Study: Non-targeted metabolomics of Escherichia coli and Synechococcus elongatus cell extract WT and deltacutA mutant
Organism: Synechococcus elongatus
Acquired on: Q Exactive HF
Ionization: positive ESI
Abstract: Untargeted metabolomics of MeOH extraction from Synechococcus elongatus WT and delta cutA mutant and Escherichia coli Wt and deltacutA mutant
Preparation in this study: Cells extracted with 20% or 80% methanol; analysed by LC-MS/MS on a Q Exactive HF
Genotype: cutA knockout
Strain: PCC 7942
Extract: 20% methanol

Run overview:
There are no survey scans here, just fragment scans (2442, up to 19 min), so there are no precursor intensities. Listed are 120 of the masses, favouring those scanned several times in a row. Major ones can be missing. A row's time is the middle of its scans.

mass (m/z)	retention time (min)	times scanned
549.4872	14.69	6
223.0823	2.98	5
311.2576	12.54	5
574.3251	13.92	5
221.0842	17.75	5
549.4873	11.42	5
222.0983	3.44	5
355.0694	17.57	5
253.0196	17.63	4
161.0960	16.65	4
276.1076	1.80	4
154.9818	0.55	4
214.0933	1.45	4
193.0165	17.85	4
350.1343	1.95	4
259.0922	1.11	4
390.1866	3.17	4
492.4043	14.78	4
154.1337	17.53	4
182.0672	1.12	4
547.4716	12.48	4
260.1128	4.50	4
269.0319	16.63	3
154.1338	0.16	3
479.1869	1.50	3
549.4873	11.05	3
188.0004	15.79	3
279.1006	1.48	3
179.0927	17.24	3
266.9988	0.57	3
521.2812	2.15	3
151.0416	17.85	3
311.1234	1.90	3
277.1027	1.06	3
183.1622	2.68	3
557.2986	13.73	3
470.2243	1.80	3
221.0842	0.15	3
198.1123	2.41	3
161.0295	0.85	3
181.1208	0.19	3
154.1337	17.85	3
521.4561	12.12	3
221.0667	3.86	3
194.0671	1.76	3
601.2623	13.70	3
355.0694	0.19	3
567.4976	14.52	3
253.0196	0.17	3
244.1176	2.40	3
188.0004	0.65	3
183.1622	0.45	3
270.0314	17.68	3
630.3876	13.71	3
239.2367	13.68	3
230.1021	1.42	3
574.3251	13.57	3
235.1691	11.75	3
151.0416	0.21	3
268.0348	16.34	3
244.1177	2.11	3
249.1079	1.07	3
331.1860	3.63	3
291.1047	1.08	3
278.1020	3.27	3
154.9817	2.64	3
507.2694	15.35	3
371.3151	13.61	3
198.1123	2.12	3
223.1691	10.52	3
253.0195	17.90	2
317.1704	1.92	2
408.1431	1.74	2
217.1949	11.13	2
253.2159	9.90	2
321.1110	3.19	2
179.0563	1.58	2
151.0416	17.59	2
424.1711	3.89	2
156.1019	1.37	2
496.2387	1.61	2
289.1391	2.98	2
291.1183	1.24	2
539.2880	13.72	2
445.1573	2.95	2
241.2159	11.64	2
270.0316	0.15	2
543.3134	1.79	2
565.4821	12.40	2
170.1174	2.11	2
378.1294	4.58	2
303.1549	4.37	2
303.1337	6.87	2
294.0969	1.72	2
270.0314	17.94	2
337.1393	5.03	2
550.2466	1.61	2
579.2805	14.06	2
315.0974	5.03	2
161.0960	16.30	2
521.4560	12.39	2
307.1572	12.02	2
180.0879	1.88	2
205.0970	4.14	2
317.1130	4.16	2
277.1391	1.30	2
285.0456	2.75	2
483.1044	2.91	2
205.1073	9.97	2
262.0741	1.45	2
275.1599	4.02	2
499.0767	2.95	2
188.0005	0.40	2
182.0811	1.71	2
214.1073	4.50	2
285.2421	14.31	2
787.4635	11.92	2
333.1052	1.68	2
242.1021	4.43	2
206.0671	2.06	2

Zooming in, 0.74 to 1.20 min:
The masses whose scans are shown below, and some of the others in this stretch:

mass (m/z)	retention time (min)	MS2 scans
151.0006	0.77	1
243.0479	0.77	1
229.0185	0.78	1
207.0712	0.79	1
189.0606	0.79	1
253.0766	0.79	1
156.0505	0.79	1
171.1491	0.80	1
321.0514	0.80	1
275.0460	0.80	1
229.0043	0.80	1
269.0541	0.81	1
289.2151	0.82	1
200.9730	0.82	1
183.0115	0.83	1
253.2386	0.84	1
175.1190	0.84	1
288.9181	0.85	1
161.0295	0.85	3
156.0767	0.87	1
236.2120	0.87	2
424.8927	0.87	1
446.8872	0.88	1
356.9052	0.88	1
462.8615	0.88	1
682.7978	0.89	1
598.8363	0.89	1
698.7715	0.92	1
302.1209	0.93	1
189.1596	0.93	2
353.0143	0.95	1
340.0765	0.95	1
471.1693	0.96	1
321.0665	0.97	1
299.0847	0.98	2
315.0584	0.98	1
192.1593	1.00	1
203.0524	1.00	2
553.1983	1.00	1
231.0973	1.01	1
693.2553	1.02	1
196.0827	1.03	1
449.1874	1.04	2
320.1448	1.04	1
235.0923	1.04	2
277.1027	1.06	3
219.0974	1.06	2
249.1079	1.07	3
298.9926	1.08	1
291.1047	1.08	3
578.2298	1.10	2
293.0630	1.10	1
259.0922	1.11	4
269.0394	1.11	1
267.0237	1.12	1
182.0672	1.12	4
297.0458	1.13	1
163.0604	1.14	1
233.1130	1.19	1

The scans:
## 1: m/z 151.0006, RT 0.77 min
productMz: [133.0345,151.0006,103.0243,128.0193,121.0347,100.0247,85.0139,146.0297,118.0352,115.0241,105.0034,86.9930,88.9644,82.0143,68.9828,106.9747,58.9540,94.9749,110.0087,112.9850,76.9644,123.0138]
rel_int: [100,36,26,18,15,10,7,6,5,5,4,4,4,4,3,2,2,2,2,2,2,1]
Probably not a sample metabolite as such: magnesium adduct ion, MgC3H8O3Cl+.

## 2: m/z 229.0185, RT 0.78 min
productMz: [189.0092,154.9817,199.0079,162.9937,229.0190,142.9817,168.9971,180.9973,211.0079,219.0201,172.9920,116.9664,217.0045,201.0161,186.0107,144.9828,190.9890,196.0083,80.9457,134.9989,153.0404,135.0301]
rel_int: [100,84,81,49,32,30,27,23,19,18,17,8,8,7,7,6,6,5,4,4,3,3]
Losses from the precursor: H2O to 211.0079, CH2O to 199.0079, C2H4O2 to 168.9971.

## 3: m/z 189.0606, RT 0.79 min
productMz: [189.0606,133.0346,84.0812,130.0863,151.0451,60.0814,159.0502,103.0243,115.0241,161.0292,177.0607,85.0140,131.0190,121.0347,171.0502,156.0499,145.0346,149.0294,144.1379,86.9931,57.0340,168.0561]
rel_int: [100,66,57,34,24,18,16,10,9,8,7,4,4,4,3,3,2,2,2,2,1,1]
Losses from the precursor: C2H4 to 161.0292, CH2O to 159.0502.

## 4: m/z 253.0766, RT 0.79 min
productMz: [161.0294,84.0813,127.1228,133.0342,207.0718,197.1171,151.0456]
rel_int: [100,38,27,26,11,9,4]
Losses from the precursor: CH2O2 to 207.0718. Fragments with one fitting formula: 84.0813 C5H10N+. Commonly read as 84.0813 (lysine or pipecolate immonium), though other structures fit.

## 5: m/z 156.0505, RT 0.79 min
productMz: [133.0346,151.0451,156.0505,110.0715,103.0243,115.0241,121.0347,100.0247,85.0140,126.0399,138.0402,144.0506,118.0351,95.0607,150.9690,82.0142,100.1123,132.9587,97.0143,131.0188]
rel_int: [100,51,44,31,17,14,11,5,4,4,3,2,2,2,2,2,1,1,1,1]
Probably not a sample metabolite as such: magnesium adduct ion, MgC5H10NO3+.

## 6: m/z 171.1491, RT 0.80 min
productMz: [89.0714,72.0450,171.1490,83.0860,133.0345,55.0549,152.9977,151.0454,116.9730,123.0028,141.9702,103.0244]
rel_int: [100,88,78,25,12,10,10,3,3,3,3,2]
Likely formula C9H18N2O ([M+H]+, ion C9H19N2O+).
Chance of each structure for C9H18N2O [M+H]+:
  3-Cyclohexyl-1,1-dimethylurea, CN(C)C(=O)NC1CCCCC1 28%
  other 72%

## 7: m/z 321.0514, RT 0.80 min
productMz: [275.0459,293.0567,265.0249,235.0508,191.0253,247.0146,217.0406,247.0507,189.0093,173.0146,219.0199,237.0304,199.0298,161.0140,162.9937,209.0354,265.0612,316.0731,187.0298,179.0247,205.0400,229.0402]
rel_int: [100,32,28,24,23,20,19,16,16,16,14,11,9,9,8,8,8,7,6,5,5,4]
Losses from the precursor: CO to 293.0567, CH2O2 to 275.0459, C2H2O3 to 247.0507, C3H2O3 to 235.0508. Formula candidates: C12H14N2NaO5S+, score 0.17.

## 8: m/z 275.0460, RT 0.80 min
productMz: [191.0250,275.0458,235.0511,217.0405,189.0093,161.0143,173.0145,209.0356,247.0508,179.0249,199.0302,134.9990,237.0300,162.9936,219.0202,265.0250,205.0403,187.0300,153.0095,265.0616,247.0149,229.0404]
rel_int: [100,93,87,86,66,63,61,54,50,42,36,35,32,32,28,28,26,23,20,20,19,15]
Probably not a sample metabolite as such: calcium adduct ion, CaC12H13NO4+.

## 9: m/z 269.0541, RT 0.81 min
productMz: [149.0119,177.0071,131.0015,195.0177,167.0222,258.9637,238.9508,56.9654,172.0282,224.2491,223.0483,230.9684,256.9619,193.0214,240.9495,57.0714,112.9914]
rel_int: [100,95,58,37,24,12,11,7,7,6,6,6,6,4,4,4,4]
Likely metal adduct ion.

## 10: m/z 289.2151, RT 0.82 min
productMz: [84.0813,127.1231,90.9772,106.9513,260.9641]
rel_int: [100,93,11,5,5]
Fragments with one fitting formula: 127.1231 C7H15N2+, 84.0813 C5H10N+. Commonly read as 84.0813 (lysine or pipecolate immonium), though other structures fit. Formula candidates: C14H30ClN4+, score 0.09.

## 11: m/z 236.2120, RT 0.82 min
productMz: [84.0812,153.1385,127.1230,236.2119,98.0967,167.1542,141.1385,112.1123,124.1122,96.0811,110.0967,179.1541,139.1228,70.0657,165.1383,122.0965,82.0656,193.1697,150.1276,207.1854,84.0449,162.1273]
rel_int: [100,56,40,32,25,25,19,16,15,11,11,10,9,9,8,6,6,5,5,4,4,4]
Composition C14H26N3+; not identified further.

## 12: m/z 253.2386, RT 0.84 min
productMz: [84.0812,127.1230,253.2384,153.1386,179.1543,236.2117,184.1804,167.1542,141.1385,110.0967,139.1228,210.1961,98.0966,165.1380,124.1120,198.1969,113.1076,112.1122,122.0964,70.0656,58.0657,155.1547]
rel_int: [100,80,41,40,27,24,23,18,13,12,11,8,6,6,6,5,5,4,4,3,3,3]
Composition C14H29N4+; not identified further.

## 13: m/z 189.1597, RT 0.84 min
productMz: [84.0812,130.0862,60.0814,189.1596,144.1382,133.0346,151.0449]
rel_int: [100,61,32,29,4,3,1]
Composition C9H21N2O2+; not identified further.

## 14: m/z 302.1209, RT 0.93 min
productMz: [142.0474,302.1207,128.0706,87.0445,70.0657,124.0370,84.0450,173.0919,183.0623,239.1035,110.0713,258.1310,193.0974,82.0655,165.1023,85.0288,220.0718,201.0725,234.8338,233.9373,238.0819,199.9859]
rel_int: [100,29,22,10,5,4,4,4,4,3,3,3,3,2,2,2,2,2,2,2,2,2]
Likely formula C11H21NO7 ([M+Na]+, ion C11H21NNaO7+). This ion alone may not settle the call.

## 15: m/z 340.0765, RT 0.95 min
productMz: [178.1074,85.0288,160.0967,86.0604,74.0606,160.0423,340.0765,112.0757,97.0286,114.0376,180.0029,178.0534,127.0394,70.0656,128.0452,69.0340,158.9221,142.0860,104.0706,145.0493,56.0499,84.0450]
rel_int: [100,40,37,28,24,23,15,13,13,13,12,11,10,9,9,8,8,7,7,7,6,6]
Fragments with one fitting formula: 160.0967 C7H14NO3+, 112.0757 C6H10NO+, 97.0286 C5H5O2+, 86.0604 C4H8NO+, 85.0288 C4H5O2+.

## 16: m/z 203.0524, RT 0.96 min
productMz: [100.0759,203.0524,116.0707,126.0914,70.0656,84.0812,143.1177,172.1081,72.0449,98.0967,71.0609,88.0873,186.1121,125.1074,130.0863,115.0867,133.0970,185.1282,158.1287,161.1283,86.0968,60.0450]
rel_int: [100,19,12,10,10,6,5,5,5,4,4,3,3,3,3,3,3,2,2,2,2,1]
No annotation.

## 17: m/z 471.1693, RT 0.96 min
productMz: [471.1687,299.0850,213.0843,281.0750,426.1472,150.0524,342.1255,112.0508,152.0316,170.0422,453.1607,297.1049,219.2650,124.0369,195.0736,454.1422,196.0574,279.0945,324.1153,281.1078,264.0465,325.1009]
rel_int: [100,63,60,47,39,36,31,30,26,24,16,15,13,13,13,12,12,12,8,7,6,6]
Likely formula C17H28N4O10 ([M+Na]+, ion C17H28N4NaO10+). This ion alone may not settle the call.

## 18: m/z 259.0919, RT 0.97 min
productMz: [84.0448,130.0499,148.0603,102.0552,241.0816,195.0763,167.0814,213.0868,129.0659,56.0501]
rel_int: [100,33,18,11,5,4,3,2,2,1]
Composition C10H15N2O6+; not identified further. Class: Carboxylic acids and derivatives.

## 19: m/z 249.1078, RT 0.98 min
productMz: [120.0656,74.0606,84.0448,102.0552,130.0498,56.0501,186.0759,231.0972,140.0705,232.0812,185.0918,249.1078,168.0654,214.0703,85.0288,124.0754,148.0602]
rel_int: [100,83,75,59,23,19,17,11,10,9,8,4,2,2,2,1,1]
Losses from the precursor: H2O to 231.0972, C5H7NO3 to 120.0656. Likely gamma-glutamylthreonine, CC(O)C(NC(=O)CCC(N)C(=O)O)C(=O)O (C9H16N2O6, [M+H]+).
Chance of each structure for C9H16N2O6 [M+H]+:
  gamma-glutamylthreonine, CC(O)C(NC(=O)CCC(N)C(=O)O)C(=O)O 77%
  other 23%

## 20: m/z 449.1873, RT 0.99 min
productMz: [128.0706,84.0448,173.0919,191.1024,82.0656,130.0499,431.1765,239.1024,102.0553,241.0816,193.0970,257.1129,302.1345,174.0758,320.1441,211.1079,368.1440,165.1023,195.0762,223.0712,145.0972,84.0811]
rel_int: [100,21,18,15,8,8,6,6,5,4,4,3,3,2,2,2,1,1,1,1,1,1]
Comes out with scan 17, and the two masses fit one molecule, C17H28N4O10, as [M+Na]+ there and [M+H]+ here. The ion is then C17H29N4O10+.
Chance of each structure for C17H28N4O10 [M+H]+:
  NC(CCCC(NC(=O)CCC(NC(=O)C(N)CCC(=O)O)C(=O)O)C(=O)O)C(=O)O (in silico) 11%
  NC(CCCC(NC(=O)CCC(NC(=O)CCC(N)C(=O)O)C(=O)O)C(=O)O)C(=O)O (in silico) 7%
  other 82%

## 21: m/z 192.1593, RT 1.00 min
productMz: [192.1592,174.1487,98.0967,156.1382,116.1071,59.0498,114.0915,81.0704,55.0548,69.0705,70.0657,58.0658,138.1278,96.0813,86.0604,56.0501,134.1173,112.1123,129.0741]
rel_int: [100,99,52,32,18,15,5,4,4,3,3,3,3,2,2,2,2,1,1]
Putatively Triisopropanolamine (C9H21NO3, [M+H]+): CC(O)CN(CC(C)O)CC(C)O

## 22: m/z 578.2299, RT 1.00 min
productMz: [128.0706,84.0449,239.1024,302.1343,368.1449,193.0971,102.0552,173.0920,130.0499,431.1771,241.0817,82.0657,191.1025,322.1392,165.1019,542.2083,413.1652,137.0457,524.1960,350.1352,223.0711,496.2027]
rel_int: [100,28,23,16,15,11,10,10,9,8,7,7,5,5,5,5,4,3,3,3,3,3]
Likely formula C22H35N5O13 ([M+H]+, ion C22H36N5O13+).
Chance of each structure for C22H35N5O13 [M+H]+:
  NC(CCC(=O)NC(CCCC(NC(=O)CCC(NC(=O)CCC(N)C(=O)O)C(=O)O)C(=O)O)C(=O)O)C(=O)O (in silico) 11%
  NC(CCCC(NC(=O)CCC(NC(=O)CCC(NC(=O)CCC(N)C(=O)O)C(=O)O)C(=O)O)C(=O)O)C(=O)O (in silico) 5%
  other 84%

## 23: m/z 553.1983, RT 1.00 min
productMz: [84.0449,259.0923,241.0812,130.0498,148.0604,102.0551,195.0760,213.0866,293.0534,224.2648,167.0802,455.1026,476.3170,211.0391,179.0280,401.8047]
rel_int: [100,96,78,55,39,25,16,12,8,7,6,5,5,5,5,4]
Composition C20H33N4O14+; not identified further. Class: Carboxylic acids and derivatives.

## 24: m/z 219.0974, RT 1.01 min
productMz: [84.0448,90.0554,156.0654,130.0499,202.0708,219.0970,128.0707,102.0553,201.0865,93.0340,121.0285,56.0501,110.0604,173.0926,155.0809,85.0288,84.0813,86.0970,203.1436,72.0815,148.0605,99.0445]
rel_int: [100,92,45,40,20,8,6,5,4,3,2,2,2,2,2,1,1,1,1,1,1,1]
[M+H]+, C8H14N2O5, CC(NC(=O)CCC(N)C(=O)O)C(=O)O, Gamma-Glutamylalanine [level 2]

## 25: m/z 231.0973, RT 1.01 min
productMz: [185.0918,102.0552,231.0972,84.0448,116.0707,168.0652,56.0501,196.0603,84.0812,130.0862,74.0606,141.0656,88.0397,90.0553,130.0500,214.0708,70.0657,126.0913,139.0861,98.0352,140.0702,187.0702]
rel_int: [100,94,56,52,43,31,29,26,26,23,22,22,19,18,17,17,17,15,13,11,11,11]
Appears at about the same time as scan 19, and together they fit one molecule, C9H16N2O6, as [M+H]+ there and [M+H-H2O]+ here. That would make the ion C9H15N2O5+.

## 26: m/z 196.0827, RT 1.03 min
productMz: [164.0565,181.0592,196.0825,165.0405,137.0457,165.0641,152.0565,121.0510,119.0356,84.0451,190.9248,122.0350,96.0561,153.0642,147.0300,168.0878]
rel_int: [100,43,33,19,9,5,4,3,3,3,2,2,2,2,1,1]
Likely formula C7H9N5O2 ([M+H]+, ion C7H10N5O2+).
Chance of each structure for C7H9N5O2 [M+H]+:
  2-Amino-4-hydroxy-6-(hydroxymethyl)-7,8-dihydropteridine, Nc1nc(=O)c2c([nH]1)NCC(CO)=N2 6%
  2-amino-8-(methoxymethyl)-1,7-dihydropurin-6-one, COCc1nc2nc(N)[nH]c(=O)c2[nH]1 4%
  other 90%

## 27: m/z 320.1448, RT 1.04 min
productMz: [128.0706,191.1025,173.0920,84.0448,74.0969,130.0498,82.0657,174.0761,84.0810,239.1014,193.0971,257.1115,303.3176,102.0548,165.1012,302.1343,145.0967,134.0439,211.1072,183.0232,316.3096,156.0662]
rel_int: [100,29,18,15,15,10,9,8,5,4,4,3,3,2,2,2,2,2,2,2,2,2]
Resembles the [M+H]+ spectrum of a known compound (NC(CCCCNC(=O)CCC(N)C(=O)O)C(=O)O, m/z 276.1554); the precursor differs by +CO2. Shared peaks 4, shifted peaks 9. That gives C12H21N3O7 ([M+H]+). Treat the relationship as a lead only.

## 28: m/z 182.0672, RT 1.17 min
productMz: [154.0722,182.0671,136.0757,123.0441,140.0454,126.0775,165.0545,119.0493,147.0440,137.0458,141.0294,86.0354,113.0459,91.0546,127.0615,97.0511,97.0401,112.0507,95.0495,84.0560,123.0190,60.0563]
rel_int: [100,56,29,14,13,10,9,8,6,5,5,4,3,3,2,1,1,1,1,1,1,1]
Composition C6H8N5O2+; not identified further.
Chance of each structure for C6H7N5O2 [M+H]+:
  2-amino-4a,5,7,8-tetrahydropteridine-4,6-dione, NC1=NC(=O)C2NC(=O)CNC2=N1 26%
  Nc1nc(=O)c2c(c(=O)[nH]1)NCN2 25%
  other 49%

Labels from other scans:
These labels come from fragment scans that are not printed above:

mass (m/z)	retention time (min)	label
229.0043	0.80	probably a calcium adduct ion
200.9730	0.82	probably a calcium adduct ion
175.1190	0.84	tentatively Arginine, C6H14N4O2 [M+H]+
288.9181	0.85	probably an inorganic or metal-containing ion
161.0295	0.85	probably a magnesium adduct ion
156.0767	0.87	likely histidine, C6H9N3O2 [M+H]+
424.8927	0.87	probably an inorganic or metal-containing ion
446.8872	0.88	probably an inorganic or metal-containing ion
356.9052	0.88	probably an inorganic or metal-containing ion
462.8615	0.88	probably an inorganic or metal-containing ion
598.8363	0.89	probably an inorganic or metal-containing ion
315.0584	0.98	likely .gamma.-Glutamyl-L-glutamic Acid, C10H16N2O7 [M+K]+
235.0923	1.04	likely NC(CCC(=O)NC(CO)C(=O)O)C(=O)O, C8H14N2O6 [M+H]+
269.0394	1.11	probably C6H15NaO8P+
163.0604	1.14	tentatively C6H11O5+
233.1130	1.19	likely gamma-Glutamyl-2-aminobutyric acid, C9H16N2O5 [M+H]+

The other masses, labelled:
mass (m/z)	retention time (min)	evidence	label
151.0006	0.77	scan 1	probably a magnesium adduct ion
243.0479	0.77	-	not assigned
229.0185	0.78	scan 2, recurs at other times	not assigned (perhaps background, or a peak's tail)
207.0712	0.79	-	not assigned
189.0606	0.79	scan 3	not assigned
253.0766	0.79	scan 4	not assigned
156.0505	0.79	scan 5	probably a magnesium adduct ion
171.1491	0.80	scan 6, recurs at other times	probably C9H18N2O [M+H]+ (perhaps background, or a peak's tail)
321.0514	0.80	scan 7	not assigned
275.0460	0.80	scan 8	probably a calcium adduct ion
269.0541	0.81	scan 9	probably a metal adduct ion
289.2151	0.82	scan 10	not assigned
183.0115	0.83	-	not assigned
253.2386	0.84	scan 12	C14H29N4+
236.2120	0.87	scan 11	C14H26N3+
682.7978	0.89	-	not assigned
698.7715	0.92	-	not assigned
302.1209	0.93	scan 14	probably C11H21NO7 [M+Na]+
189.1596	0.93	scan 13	C9H21N2O2+
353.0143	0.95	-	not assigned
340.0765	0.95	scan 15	not assigned
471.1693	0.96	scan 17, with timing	probably [M+Na]+ of the molecule that gives 449.1874 (C17H28N4O10)
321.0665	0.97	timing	probably [M+2Na-H]+ of the molecule that gives 315.0584 (likely .gamma.-Glutamyl-L-glutamic Acid)
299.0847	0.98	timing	probably [M+Na]+ of the molecule that gives 315.0584 (likely .gamma.-Glutamyl-L-glutamic Acid)
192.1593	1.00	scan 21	putatively Triisopropanolamine, C9H21NO3 [M+H]+, usually a lab contaminant
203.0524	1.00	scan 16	not assigned
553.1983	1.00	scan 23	C20H33N4O14+
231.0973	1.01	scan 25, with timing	probably [M+H-H2O]+ of the molecule that gives 249.1079 (likely gamma-glutamylthreonine)
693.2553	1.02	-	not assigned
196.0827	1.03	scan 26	probably C7H9N5O2 [M+H]+
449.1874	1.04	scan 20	probably C17H28N4O10 [M+H]+
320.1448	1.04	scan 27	probably C12H21N3O7 [M+H]+
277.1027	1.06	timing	probably [M+H]+ of the molecule that gives 315.0584 (likely .gamma.-Glutamyl-L-glutamic Acid)
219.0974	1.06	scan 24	putatively Gamma-Glutamylalanine, C8H14N2O5 [M+H]+
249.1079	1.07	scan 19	likely gamma-glutamylthreonine, C9H16N2O6 [M+H]+
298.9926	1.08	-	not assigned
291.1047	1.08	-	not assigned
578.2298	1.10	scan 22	probably C22H35N5O13 [M+H]+
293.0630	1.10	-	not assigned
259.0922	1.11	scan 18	C10H15N2O6+
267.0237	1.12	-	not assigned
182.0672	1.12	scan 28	C6H8N5O2+
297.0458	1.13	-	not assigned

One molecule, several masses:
- At 0.98 min, 4 masses probably come from one molecule, likely .gamma.-Glutamyl-L-glutamic Acid (C10H16N2O7): 315.0584 [M+K]+, 277.1027 [M+H]+, 299.0847 [M+Na]+ and 321.0665 [M+2Na-H]+.
- At 1.04 min, 2 masses probably come from one molecule, C17H28N4O10: 449.1874 [M+H]+ and 471.1693 [M+Na]+.
- At 1.07 min, 2 masses probably come from one molecule, likely gamma-glutamylthreonine (C9H16N2O6): 249.1079 [M+H]+ and 231.0973 [M+H-H2O]+.